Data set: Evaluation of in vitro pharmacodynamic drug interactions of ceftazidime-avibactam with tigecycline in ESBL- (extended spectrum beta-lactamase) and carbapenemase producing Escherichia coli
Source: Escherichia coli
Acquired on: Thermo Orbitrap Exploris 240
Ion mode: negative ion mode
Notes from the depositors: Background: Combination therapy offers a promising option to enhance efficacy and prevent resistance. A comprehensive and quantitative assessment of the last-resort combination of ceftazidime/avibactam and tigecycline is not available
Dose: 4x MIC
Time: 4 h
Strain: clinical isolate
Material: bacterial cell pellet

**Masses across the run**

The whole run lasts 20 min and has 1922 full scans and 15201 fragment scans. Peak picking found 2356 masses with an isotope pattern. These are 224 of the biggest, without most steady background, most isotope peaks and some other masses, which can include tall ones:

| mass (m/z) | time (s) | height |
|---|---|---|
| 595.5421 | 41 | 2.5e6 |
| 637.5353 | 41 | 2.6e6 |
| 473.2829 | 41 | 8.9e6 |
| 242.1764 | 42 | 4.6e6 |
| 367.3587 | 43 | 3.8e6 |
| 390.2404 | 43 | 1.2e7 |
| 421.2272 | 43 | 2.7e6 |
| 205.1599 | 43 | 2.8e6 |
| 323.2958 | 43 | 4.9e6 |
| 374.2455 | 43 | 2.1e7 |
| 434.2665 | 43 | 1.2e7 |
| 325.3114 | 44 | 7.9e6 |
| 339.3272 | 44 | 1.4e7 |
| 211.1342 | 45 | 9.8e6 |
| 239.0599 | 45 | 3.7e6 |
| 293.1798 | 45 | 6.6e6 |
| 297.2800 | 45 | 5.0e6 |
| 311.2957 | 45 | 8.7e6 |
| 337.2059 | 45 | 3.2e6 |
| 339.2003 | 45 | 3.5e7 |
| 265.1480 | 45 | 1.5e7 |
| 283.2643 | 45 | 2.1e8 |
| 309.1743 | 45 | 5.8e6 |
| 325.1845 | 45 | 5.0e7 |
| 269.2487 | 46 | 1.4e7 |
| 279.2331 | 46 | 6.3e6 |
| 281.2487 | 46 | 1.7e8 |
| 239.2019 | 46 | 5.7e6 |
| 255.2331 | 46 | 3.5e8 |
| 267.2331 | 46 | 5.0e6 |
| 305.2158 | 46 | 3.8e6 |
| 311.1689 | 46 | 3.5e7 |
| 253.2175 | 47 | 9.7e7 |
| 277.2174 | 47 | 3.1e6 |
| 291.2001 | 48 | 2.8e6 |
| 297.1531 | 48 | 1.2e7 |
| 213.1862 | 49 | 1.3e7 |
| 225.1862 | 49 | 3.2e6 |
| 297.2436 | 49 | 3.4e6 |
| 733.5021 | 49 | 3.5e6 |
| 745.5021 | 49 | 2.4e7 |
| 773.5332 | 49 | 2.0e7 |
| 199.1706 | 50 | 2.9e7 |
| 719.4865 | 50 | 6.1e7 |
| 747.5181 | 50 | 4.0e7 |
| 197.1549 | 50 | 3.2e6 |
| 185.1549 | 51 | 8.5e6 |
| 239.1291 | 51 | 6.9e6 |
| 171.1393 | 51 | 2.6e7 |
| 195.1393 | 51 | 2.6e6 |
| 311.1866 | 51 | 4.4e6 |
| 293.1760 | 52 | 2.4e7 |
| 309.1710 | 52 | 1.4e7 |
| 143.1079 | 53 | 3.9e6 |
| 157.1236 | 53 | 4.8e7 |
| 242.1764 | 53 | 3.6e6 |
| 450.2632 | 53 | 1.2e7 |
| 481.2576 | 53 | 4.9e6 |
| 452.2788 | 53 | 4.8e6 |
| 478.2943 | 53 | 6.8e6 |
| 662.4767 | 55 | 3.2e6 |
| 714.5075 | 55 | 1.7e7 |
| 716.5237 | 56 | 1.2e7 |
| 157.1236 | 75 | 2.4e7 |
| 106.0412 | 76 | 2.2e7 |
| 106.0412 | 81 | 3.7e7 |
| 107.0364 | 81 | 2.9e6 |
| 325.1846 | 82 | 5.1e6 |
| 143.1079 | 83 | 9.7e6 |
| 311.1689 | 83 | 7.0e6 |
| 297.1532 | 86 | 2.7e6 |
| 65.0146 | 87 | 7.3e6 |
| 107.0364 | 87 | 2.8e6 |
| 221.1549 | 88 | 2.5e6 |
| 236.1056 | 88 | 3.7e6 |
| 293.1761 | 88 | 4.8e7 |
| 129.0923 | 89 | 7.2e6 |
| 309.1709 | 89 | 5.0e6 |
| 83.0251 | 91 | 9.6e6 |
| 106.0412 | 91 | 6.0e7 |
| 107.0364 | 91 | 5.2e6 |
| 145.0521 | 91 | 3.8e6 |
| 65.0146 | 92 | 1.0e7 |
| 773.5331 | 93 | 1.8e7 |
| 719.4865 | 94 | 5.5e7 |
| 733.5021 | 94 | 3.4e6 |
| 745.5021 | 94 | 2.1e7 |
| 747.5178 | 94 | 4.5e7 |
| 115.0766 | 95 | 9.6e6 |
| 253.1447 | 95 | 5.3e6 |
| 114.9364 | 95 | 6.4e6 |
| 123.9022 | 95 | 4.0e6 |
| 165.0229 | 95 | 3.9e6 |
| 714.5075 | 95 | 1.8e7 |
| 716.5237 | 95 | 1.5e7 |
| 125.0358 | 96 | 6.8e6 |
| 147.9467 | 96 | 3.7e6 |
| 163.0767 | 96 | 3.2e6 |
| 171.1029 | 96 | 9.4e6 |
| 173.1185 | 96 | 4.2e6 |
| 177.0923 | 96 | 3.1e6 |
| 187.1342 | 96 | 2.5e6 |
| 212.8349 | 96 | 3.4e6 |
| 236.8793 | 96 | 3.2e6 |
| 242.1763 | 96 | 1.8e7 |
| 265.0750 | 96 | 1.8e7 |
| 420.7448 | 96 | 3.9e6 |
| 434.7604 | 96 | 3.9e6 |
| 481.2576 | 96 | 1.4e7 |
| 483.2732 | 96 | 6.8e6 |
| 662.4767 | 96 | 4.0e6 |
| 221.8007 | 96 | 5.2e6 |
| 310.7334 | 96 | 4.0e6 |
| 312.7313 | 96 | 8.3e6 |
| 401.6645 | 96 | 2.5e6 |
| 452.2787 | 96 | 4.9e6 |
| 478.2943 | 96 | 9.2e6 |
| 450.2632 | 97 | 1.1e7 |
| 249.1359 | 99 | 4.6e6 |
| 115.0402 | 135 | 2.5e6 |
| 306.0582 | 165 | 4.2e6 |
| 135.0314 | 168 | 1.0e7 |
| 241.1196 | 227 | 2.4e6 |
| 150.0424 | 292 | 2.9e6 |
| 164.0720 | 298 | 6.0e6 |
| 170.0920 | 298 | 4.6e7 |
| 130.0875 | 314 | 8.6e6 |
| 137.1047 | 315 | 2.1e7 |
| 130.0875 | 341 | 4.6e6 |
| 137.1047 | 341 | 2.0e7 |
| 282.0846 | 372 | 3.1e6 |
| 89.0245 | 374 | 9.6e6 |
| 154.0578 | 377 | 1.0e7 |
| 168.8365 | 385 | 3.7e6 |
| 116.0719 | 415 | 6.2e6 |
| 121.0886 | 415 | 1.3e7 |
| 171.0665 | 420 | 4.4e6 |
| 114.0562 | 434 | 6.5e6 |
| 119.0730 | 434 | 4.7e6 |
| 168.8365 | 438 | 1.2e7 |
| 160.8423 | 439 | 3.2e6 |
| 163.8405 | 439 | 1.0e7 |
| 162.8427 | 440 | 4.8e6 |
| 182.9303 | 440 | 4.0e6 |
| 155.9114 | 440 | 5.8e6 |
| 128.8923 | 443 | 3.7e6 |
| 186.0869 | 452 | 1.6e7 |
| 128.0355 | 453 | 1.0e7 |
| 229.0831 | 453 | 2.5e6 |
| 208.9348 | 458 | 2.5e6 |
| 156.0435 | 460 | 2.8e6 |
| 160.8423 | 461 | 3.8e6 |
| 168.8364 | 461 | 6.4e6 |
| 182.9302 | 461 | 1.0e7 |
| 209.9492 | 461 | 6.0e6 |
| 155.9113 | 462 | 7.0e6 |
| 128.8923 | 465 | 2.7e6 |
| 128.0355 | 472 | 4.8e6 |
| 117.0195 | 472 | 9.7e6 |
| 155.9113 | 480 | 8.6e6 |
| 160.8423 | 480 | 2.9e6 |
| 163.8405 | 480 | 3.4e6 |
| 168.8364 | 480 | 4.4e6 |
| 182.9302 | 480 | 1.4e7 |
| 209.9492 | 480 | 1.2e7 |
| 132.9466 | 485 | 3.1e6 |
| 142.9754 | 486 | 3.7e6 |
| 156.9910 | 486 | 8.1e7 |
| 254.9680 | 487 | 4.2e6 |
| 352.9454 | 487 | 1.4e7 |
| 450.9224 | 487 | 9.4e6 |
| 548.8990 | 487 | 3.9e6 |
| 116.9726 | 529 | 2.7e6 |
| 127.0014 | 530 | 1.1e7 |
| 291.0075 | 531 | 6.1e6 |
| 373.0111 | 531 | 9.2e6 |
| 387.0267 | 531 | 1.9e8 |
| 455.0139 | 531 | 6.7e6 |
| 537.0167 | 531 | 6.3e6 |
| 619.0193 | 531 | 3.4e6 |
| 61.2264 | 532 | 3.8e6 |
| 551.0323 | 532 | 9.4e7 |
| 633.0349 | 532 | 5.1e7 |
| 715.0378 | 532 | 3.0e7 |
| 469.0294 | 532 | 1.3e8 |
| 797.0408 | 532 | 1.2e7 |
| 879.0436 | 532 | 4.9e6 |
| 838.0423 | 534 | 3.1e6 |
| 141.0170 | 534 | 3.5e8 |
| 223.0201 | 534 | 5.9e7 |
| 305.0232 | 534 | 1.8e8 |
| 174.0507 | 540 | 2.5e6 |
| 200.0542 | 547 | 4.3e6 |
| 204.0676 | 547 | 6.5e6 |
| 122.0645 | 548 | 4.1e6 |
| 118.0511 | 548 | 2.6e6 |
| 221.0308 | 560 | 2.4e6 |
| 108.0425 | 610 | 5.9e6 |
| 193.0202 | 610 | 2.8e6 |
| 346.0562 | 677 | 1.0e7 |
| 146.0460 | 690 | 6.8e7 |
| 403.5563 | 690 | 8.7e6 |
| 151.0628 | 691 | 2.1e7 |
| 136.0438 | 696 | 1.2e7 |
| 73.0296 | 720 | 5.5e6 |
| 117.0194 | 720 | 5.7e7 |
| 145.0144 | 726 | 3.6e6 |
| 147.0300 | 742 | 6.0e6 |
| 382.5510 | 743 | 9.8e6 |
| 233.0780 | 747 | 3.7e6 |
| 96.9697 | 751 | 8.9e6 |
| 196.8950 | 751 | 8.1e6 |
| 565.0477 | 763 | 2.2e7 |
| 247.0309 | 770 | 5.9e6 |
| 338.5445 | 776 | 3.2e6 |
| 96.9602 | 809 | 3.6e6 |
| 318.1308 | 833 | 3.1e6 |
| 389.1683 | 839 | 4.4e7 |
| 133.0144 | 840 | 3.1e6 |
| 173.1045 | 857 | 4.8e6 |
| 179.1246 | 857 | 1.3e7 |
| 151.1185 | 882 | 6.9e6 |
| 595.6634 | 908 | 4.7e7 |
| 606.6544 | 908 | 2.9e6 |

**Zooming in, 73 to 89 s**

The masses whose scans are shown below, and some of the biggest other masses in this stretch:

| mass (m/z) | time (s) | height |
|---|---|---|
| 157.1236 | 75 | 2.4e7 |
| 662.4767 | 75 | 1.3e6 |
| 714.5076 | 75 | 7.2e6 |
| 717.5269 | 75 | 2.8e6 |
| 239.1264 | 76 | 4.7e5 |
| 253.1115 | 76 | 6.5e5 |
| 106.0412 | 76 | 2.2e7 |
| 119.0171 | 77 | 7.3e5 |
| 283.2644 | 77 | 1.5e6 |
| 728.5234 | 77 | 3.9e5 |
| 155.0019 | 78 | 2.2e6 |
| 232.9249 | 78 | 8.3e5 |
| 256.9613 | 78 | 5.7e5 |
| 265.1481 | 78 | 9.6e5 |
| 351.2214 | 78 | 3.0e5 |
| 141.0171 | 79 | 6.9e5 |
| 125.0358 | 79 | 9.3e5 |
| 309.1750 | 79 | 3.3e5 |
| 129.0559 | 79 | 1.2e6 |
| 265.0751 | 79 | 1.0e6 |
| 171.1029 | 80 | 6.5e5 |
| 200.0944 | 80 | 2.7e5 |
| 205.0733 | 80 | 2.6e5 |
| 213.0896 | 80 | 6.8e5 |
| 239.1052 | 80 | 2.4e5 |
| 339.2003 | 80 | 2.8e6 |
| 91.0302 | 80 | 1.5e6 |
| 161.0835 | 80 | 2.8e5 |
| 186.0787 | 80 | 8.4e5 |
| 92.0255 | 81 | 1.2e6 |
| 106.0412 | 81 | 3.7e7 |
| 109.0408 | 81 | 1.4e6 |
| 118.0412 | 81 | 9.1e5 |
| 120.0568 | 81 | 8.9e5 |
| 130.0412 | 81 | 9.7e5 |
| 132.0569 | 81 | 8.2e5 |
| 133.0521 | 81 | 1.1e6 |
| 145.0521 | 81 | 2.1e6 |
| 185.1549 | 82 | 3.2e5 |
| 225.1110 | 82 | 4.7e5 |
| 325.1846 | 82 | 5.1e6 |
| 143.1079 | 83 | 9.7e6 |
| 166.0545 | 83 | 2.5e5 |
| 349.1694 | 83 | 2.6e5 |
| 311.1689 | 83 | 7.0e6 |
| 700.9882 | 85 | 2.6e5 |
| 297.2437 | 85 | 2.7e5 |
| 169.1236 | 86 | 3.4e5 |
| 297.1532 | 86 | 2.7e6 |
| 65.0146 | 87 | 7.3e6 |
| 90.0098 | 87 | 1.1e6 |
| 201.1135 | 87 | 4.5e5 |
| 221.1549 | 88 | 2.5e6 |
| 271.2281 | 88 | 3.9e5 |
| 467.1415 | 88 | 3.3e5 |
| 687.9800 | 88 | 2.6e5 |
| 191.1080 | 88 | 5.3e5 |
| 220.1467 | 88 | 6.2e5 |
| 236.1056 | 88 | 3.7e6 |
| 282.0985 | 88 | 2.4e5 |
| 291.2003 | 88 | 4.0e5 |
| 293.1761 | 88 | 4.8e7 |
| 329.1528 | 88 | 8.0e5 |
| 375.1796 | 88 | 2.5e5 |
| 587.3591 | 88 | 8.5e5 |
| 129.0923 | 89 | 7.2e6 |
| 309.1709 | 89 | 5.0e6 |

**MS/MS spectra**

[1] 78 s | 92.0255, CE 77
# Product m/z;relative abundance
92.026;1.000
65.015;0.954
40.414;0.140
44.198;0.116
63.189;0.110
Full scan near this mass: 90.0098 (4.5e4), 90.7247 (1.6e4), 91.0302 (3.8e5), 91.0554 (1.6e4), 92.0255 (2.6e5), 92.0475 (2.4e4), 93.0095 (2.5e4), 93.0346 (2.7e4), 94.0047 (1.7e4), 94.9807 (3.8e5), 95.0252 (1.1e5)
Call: Ion C4H2N3-, likely [M-H]- of C4H3N3; structure open. This scan alone may not settle the call. (p = 0.93).
Peak assignments:
  65.015 C3HN2- (HCN lost)
  92.026 precursor

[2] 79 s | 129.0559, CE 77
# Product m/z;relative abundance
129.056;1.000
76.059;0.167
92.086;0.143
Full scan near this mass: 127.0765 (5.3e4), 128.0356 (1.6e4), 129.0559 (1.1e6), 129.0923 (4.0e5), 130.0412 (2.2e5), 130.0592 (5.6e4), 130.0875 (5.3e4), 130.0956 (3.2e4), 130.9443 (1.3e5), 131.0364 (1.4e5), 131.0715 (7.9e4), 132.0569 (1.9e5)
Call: The ion is C6H9O3-. This scan alone may not settle the call.

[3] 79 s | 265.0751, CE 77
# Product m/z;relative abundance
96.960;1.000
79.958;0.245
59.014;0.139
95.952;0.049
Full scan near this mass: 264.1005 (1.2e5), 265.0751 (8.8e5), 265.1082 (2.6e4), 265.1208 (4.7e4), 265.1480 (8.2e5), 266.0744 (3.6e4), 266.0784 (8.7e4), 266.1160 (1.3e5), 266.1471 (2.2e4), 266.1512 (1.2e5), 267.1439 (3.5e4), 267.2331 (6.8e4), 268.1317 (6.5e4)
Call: Ion formula probably C10H17O6S-. (p = 0.72) The spectrum may be mixed.
Peak assignments:
  59.014 C2H3O2-
  96.960 HO4S-

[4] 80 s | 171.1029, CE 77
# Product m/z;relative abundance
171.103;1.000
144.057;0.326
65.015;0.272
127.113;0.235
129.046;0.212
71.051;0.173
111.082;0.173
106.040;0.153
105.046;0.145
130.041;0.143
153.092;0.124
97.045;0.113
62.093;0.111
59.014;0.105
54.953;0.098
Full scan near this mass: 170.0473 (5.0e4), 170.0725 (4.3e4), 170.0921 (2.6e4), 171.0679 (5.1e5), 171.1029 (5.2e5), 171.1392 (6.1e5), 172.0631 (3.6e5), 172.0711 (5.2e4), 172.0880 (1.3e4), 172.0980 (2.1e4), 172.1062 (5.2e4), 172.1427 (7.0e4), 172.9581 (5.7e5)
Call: Ion formula probably C9H15O3-. The spectrum may be mixed.

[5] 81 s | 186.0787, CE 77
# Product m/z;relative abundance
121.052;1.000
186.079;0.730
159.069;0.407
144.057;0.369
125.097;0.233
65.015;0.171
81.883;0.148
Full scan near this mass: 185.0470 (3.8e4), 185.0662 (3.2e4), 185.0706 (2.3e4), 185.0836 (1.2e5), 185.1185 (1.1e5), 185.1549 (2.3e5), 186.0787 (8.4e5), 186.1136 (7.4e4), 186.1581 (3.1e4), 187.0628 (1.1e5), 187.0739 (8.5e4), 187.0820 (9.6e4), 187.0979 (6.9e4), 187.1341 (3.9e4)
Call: Ion C9H8N5-, likely [M-H]- of C9H9N5; structure open. (p = 0.94).
Peak assignments:
  65.015 C3HN2-
  121.052 C5H5N4- (C4H3N lost)
  144.057 C8H6N3- (CH2N2 lost)
  159.069 C8H7N4- (HCN lost)
  186.079 precursor

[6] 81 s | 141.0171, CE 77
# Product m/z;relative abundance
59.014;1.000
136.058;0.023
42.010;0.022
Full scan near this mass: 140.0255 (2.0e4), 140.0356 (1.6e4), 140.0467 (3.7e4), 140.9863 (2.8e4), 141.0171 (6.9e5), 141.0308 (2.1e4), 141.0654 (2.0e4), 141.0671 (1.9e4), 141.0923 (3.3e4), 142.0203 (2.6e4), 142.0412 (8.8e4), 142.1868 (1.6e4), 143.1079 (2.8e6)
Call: The ion is C4H6NaO4-. This ion alone may not settle the call. (p = 0.94).
Peak assignments:
  59.014 C2H3O2- (C2H3NaO2 lost)

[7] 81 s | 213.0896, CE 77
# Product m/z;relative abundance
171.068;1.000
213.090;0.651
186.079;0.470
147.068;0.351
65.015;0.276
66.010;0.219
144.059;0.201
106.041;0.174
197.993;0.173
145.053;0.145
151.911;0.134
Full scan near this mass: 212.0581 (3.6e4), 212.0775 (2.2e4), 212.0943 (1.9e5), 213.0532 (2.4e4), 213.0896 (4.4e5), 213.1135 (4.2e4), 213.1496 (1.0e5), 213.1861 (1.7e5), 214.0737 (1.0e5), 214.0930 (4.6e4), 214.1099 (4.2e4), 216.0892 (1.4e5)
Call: Ion C10H9N6-, likely [M-H]- of C10H10N6; structure open. (p = 0.92).
Peak assignments:
  65.015 C3HN2-
  106.041 C5H4N3-
  145.053 C7H5N4- (C3H4N2 lost)
  147.068 C7H7N4- (C3H2N2 lost)
  171.068 C9H7N4- (CH2N2 lost)
  186.079 C9H8N5- (HCN lost)
  213.090 precursor

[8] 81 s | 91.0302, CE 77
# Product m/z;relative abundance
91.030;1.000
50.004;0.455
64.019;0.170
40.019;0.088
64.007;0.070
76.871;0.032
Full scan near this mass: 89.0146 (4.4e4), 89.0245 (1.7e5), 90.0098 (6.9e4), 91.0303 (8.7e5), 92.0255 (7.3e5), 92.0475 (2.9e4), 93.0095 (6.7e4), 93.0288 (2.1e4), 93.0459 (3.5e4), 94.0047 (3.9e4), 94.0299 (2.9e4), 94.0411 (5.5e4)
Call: The ion is C5H3N2-. (p = 1.00).
Peak assignments:
  50.004 C3N- (C2H3N lost)
  64.007 C3N2-•
  64.019 C4H2N- (HCN lost)
  91.030 precursor

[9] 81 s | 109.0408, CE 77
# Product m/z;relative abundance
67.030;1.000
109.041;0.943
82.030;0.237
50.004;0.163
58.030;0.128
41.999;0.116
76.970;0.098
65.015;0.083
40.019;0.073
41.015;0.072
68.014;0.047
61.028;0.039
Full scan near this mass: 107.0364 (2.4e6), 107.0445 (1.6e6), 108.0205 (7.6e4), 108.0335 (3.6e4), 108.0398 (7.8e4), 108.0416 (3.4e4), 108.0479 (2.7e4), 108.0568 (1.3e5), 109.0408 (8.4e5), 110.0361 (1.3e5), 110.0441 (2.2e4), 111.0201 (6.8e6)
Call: Ion C5H5N2O-, likely [M-H]- of C5H6N2O; structure open. (p = 0.99).
Peak assignments:
  40.019 C2H2N- (C3H3NO lost)
  41.999 CNO- (C4H5N lost)
  50.004 C3N- (C2H5NO lost)
  65.015 C3HN2- (C2H4O lost)
  67.030 C3H3N2- (C2H2O lost)
  68.014 C3H2NO- (C2H3N lost)
  82.030 C4H4NO- (HCN lost)
  109.041 precursor
Ranked candidates for C5H6N2O [M-H]-:
  N-[(Z)-2-cyanoethenyl]acetamide, CC(=O)NC=CC#N 0.31
  N-(1-cyanoethenyl)acetamide, C=C(C#N)NC(C)=O 0.08
  something else 0.61

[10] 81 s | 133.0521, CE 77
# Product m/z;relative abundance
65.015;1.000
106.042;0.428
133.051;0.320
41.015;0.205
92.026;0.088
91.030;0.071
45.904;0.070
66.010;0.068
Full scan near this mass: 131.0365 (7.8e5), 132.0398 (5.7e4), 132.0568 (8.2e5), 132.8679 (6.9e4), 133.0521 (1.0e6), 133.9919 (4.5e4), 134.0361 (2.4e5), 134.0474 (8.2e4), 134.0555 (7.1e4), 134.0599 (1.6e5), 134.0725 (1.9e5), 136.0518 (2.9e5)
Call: The ion is C6H5N4-. (p = 1.00).
Peak assignments:
  65.015 C3HN2- (C3H4N2 lost)
  91.030 C5H3N2- (CH2N2 lost)
  92.026 C4H2N3- (C2H3N lost)
  106.042 C5H4N3- (HCN lost)
  133.051 precursor

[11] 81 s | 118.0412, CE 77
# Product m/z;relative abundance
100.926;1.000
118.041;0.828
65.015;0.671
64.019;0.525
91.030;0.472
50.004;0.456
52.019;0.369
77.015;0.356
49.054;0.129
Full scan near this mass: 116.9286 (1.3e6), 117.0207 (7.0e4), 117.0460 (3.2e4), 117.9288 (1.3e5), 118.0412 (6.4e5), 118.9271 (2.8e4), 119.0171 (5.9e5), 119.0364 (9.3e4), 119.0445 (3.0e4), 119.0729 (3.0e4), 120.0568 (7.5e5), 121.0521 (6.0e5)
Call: Ion C6H4N3-, likely [M-H]- of C6H5N3; structure open. (p = 0.98).
Peak assignments:
  50.004 C3N- (C3H4N2 lost)
  52.019 C3H2N- (C3H2N2 lost)
  64.019 C4H2N- (C2H2N2 lost)
  65.015 C3HN2- (C3H3N lost)
  77.015 C4HN2- (C2H3N lost)
  91.030 C5H3N2- (HCN lost)
  118.041 precursor
Ranked candidates for C6H5N3 [M-H]-:
  5H-pyrrolo[2,3-b]pyrazine, c1cnc2[nH]ccc2n1 0.07
  propane-1,1,3-tricarbonitrile, N#CCCC(C#N)C#N 0.05
  Pyrazolopyrimidine, c1cnc2ccnn2c1 0.03
  something else 0.85

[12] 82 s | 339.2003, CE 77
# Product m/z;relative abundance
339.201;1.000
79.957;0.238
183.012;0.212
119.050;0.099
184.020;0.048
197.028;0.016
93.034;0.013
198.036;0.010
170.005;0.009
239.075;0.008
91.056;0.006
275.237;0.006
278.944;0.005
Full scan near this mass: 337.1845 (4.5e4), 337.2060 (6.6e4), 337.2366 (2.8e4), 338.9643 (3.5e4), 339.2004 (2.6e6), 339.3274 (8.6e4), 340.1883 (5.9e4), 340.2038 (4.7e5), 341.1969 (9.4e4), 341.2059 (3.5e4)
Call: Reads as calcium adduct ion (CaC13H35N2O3S-). (p = 0.50)

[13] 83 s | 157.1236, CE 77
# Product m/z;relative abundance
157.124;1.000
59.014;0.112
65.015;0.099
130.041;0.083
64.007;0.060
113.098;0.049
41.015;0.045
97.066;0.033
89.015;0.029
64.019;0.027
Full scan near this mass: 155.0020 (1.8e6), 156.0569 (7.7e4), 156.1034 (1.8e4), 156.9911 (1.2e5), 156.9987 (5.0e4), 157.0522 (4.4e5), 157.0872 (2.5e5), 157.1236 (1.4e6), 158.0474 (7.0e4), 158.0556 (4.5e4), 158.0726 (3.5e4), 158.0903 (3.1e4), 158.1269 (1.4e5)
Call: Ion formula probably C9H17O2-. This scan alone may not settle the call.

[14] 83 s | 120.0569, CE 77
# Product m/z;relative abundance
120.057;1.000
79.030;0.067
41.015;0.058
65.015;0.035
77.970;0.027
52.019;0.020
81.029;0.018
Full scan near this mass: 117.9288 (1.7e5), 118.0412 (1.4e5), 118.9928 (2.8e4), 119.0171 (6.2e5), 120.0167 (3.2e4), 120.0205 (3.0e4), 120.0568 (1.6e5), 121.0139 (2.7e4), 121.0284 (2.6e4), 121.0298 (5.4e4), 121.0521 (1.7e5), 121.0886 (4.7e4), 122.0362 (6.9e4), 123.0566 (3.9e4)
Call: Ion C6H6N3-, likely [M-H]- of C6H7N3; structure open. (p = 0.95).
Peak assignments:
  52.019 C3H2N- (C3H4N2 lost)
  65.015 C3HN2- (C3H5N lost)
  79.030 C4H3N2- (C2H3N lost)
  120.057 precursor
Ranked candidates for C6H7N3 [M-H]-:
  2,5-dimethyl-1H-imidazole-4-carbonitrile, Cc1nc(C#N)c(C)[nH]1 0.07
  3,5-dimethyl-1H-pyrazole-4-carbonitrile, Cc1n[nH]c(C)c1C#N 0.06
  something else 0.87

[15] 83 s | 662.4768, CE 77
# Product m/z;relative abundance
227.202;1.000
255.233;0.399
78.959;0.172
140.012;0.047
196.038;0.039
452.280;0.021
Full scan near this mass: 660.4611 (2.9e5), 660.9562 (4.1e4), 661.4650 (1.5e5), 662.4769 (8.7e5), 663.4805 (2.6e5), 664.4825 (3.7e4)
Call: Fragments are those of a phosphatidylethanolamine. Mass fits PE 14:0_16:0, C35H70NO8P, as [M-H]-.
Peak assignments:
  78.959 O3P-
  140.012 C2H7NO4P-
  227.202 C14H27O2-
  255.233 C16H31O2-

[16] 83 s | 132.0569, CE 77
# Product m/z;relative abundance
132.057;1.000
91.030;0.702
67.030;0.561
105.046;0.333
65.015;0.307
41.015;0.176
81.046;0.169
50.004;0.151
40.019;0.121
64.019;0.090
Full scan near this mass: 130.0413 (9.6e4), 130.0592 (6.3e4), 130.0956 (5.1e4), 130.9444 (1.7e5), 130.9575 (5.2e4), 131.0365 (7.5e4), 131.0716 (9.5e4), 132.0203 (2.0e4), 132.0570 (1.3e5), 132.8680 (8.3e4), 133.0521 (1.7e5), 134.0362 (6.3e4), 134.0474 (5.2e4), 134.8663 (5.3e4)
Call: Ion C7H6N3-, likely [M-H]- of C7H7N3; structure open. (p = 0.99).
Peak assignments:
  40.019 C2H2N- (C5H4N2 lost)
  50.004 C3N- (C4H6N2 lost)
  64.019 C4H2N- (C3H4N2 lost)
  65.015 C3HN2- (C4H5N lost)
  67.030 C3H3N2- (C4H3N lost)
  91.030 C5H3N2- (C2H3N lost)
  105.046 C6H5N2- (HCN lost)
  132.057 precursor
Ranked candidates for C7H7N3 [M-H]-:
  imidazo[1,2-a]pyridin-5-amine, Nc1cccc2nccn12 0.09
  1-(1H-pyrrol-2-yl)imidazole, c1c[nH]c(-n2ccnc2)c1 0.08
  1-(1H-pyrrol-3-yl)imidazole, c1cn(-c2cc[nH]c2)cn1 0.03
  something else 0.80

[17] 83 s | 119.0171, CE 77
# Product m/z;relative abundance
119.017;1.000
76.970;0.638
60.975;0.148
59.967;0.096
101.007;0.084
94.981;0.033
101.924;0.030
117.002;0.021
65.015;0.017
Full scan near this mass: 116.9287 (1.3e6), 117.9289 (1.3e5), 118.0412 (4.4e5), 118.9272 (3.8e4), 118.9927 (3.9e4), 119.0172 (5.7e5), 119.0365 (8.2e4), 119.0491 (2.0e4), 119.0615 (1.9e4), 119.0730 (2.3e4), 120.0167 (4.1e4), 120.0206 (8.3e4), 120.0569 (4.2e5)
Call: Ion formula probably C4H7O2S-. (p = 0.51). Likely class: Sulfonyls.
Peak assignments:
  60.975 CHOS- (C3H6O lost)
  76.970 CHO2S- (C3H6 lost)
  101.007 C4H5OS- (H2O lost)
  119.017 precursor

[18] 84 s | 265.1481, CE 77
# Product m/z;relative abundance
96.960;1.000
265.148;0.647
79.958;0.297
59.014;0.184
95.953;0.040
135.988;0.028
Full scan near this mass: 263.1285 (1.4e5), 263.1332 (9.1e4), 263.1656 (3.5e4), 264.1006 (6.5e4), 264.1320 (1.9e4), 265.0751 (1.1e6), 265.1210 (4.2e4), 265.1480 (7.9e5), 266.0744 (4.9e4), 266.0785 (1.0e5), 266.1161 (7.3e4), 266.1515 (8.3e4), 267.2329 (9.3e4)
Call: Dodecyl sulfate, CCCCCCCCCCCCOS(=O)(=O)O or a close isomer (C12H26O4S, [M-H]-). (p = 0.90). Likely class: Organic sulfuric acids and derivatives.
Peak assignments:
  59.014 C2H3O2-
  96.960 HO4S-
  265.148 precursor

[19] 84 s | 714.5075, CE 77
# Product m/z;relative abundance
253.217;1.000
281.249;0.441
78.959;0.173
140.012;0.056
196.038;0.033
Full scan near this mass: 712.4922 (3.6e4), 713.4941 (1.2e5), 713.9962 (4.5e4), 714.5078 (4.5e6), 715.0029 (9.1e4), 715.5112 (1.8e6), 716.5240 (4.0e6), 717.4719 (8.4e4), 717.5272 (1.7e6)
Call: The fragments point to phosphatidylethanolamine: PE 16:1_18:1, C39H74NO8P, [M-H]-.
Peak assignments:
  78.959 O3P-
  140.012 C2H7NO4P-
  253.217 C16H29O2-
  281.249 C18H33O2-

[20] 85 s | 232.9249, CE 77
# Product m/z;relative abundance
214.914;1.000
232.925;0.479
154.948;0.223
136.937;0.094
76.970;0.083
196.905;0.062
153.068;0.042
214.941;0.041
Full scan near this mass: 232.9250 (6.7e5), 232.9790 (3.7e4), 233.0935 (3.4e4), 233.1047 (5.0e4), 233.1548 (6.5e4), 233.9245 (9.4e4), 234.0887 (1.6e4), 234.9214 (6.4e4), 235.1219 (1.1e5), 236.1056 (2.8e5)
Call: Likely inorganic or metal-containing ion. (p = 0.80)

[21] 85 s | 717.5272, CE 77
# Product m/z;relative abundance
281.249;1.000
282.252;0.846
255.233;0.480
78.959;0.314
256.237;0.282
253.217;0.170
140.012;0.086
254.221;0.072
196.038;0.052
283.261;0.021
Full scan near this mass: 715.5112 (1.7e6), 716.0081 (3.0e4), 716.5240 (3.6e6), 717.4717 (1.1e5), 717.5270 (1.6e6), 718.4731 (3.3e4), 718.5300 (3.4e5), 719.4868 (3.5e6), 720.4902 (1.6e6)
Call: Likely the lipid PE 34:1 (C39H76NO8P, [M-H]-). What was isolated is the M+1 isotope of that ion. (p = 0.79)

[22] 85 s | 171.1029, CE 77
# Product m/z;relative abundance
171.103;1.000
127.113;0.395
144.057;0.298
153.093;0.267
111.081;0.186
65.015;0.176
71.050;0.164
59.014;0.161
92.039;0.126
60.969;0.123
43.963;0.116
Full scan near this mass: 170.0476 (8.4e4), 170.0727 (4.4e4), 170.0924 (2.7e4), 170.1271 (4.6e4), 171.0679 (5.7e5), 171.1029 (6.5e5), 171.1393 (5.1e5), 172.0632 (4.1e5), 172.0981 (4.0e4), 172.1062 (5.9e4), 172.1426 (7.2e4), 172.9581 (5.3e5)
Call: The ion is C9H15O3-. (p = 1.00).
Peak assignments:
  59.014 C2H3O2-
  71.050 C4H7O-
  111.081 C7H11O- (C2H4O2 lost)
  127.113 C8H15O- (CO2 lost)
  153.093 C9H13O2- (H2O lost)
  171.103 precursor

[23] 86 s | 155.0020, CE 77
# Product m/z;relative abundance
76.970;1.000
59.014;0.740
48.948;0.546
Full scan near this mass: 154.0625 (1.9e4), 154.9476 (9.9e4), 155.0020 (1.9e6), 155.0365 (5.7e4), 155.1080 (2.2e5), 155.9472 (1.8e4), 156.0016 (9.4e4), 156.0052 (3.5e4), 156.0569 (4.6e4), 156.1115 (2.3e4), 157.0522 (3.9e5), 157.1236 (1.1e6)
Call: Ion formula probably C3H7O5S-. (p = 0.89).
Peak assignments:
  59.014 C2H3O2- (CH4O3S lost)
  76.970 CHO2S- (C2H6O3 lost)

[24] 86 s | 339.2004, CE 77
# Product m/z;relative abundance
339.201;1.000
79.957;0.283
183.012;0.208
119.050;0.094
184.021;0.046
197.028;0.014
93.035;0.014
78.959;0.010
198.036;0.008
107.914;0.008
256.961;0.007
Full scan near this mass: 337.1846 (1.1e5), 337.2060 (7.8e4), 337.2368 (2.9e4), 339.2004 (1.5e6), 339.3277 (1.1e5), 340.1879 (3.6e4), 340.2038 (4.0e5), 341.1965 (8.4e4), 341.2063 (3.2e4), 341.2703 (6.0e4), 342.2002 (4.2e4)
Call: Reads as calcium adduct ion (CaC13H35N2O3S-). (p = 0.50)

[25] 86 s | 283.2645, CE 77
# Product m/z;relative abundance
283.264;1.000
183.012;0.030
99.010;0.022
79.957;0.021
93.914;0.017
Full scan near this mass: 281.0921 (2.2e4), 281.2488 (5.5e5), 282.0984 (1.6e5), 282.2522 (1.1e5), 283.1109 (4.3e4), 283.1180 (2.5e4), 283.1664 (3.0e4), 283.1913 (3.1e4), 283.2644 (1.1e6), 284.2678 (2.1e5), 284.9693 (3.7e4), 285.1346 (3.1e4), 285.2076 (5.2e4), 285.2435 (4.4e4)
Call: The ion is C18H35O2-.

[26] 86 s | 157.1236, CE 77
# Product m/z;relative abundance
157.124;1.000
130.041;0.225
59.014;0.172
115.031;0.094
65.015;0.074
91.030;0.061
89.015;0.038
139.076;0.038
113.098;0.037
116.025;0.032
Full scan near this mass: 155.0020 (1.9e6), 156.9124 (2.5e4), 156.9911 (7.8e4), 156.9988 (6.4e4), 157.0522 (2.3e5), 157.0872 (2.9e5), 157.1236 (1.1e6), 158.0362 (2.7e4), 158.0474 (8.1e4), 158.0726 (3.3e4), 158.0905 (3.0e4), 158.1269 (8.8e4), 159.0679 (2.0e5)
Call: Ion C9H17O2-, likely [M-H]- of C9H18O2; structure open.

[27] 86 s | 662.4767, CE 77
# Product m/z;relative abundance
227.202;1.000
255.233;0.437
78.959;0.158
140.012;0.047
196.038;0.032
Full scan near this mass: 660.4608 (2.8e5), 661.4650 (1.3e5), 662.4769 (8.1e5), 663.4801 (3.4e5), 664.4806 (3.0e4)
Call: [M-H]- of PE 14:0_16:0, C35H70NO8P (rule-based lipid annotation).
Peak assignments:
  78.959 O3P-
  140.012 C2H7NO4P-
  227.202 C14H27O2-
  255.233 C16H31O2-

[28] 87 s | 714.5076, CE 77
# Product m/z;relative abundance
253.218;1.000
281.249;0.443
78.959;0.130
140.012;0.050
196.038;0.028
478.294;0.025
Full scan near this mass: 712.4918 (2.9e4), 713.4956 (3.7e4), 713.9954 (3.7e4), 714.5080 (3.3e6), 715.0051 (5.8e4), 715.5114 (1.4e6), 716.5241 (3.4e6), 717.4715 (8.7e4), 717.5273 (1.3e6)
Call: Fragments are those of a phosphatidylethanolamine. Mass fits PE 16:1_18:1, C39H74NO8P, as [M-H]-. Double-bond positions are not determined.
Peak assignments:
  78.959 O3P-
  140.012 C2H7NO4P-
  253.218 C16H29O2-
  281.249 C18H33O2-

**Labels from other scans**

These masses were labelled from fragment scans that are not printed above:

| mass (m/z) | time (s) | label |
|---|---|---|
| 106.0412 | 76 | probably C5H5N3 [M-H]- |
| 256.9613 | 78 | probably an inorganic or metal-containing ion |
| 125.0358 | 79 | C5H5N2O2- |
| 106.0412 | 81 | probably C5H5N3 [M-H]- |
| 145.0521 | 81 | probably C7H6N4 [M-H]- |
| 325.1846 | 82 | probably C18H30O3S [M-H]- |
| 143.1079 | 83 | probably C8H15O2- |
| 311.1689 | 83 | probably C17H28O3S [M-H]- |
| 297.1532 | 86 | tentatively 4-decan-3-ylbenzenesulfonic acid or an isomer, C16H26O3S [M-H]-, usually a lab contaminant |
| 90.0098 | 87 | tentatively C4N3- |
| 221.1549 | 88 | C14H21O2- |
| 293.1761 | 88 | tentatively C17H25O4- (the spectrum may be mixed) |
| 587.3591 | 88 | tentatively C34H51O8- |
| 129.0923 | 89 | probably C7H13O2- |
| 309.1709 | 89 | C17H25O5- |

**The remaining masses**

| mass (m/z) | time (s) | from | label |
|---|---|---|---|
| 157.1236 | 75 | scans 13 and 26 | probably C9H18O2 [M-H]- |
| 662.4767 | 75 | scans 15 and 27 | PE 14:0_16:0, C35H70NO8P [M-H]- |
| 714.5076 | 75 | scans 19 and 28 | PE 16:1_18:1, C39H74NO8P [M-H]- |
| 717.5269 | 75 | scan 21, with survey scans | probably an isotope peak of 716.5237 |
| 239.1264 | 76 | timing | probably [M-H+CH3COONa]- of the molecule that gives 157.1236 (C9H18O2) |
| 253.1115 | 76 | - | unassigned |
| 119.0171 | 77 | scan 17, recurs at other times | tentatively C4H7O2S- (perhaps background, or a peak's tail) |
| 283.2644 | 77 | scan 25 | probably C18H35O2- |
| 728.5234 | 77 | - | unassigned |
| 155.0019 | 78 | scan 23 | tentatively C3H7O5S- |
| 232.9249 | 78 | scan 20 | probably an inorganic or metal-containing ion |
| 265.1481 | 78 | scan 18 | Dodecyl sulfate or an isomer, C12H26O4S [M-H]-, usually a lab contaminant |
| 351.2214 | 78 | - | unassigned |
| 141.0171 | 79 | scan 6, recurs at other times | probably C4H6NaO4- (perhaps background, or a peak's tail) |
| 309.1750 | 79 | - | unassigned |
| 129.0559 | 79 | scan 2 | probably C6H9O3- |
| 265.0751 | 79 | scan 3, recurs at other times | tentatively C10H17O6S- (the spectrum may be mixed) (perhaps background, or a peak's tail) |
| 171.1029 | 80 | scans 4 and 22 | tentatively C9H15O3- (the spectrum may be mixed) |
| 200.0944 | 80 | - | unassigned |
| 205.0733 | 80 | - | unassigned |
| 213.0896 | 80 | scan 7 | probably C10H10N6 [M-H]- |
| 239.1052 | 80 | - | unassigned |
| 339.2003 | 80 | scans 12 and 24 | probably a calcium adduct ion |
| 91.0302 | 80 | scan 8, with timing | C5H3N2-, probably an in-source fragment of the molecule that gives 118.0412 (C6H5N3) |
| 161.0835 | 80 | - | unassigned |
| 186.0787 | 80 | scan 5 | probably C9H9N5 [M-H]- |
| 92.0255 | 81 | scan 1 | probably C4H3N3 [M-H]- |
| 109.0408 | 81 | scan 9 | probably C5H6N2O [M-H]- |
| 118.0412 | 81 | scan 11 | probably C6H5N3 [M-H]- |
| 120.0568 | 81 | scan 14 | probably C6H7N3 [M-H]- |
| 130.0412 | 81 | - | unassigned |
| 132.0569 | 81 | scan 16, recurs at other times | probably C7H7N3 [M-H]- (perhaps background, or a peak's tail) |
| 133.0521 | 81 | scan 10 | C6H5N4- |
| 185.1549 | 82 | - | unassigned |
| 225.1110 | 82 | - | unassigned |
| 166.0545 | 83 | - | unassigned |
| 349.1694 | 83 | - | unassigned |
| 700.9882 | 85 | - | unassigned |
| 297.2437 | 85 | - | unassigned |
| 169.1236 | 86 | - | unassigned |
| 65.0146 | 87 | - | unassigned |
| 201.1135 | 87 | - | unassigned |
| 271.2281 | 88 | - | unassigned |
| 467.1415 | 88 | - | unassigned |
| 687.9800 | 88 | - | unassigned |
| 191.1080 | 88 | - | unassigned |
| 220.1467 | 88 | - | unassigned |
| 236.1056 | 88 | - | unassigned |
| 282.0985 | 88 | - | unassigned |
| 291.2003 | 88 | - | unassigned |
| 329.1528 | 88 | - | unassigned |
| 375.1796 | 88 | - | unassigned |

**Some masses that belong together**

- At 75 s, 2 masses probably come from one molecule, C9H18O2: 157.1236 [M-H]- and 239.1264 [M-H+CH3COONa]-.
- At 81 s, 2 masses probably come from one molecule, C6H5N3: 118.0412 [M-H]- and 91.0302 fragment.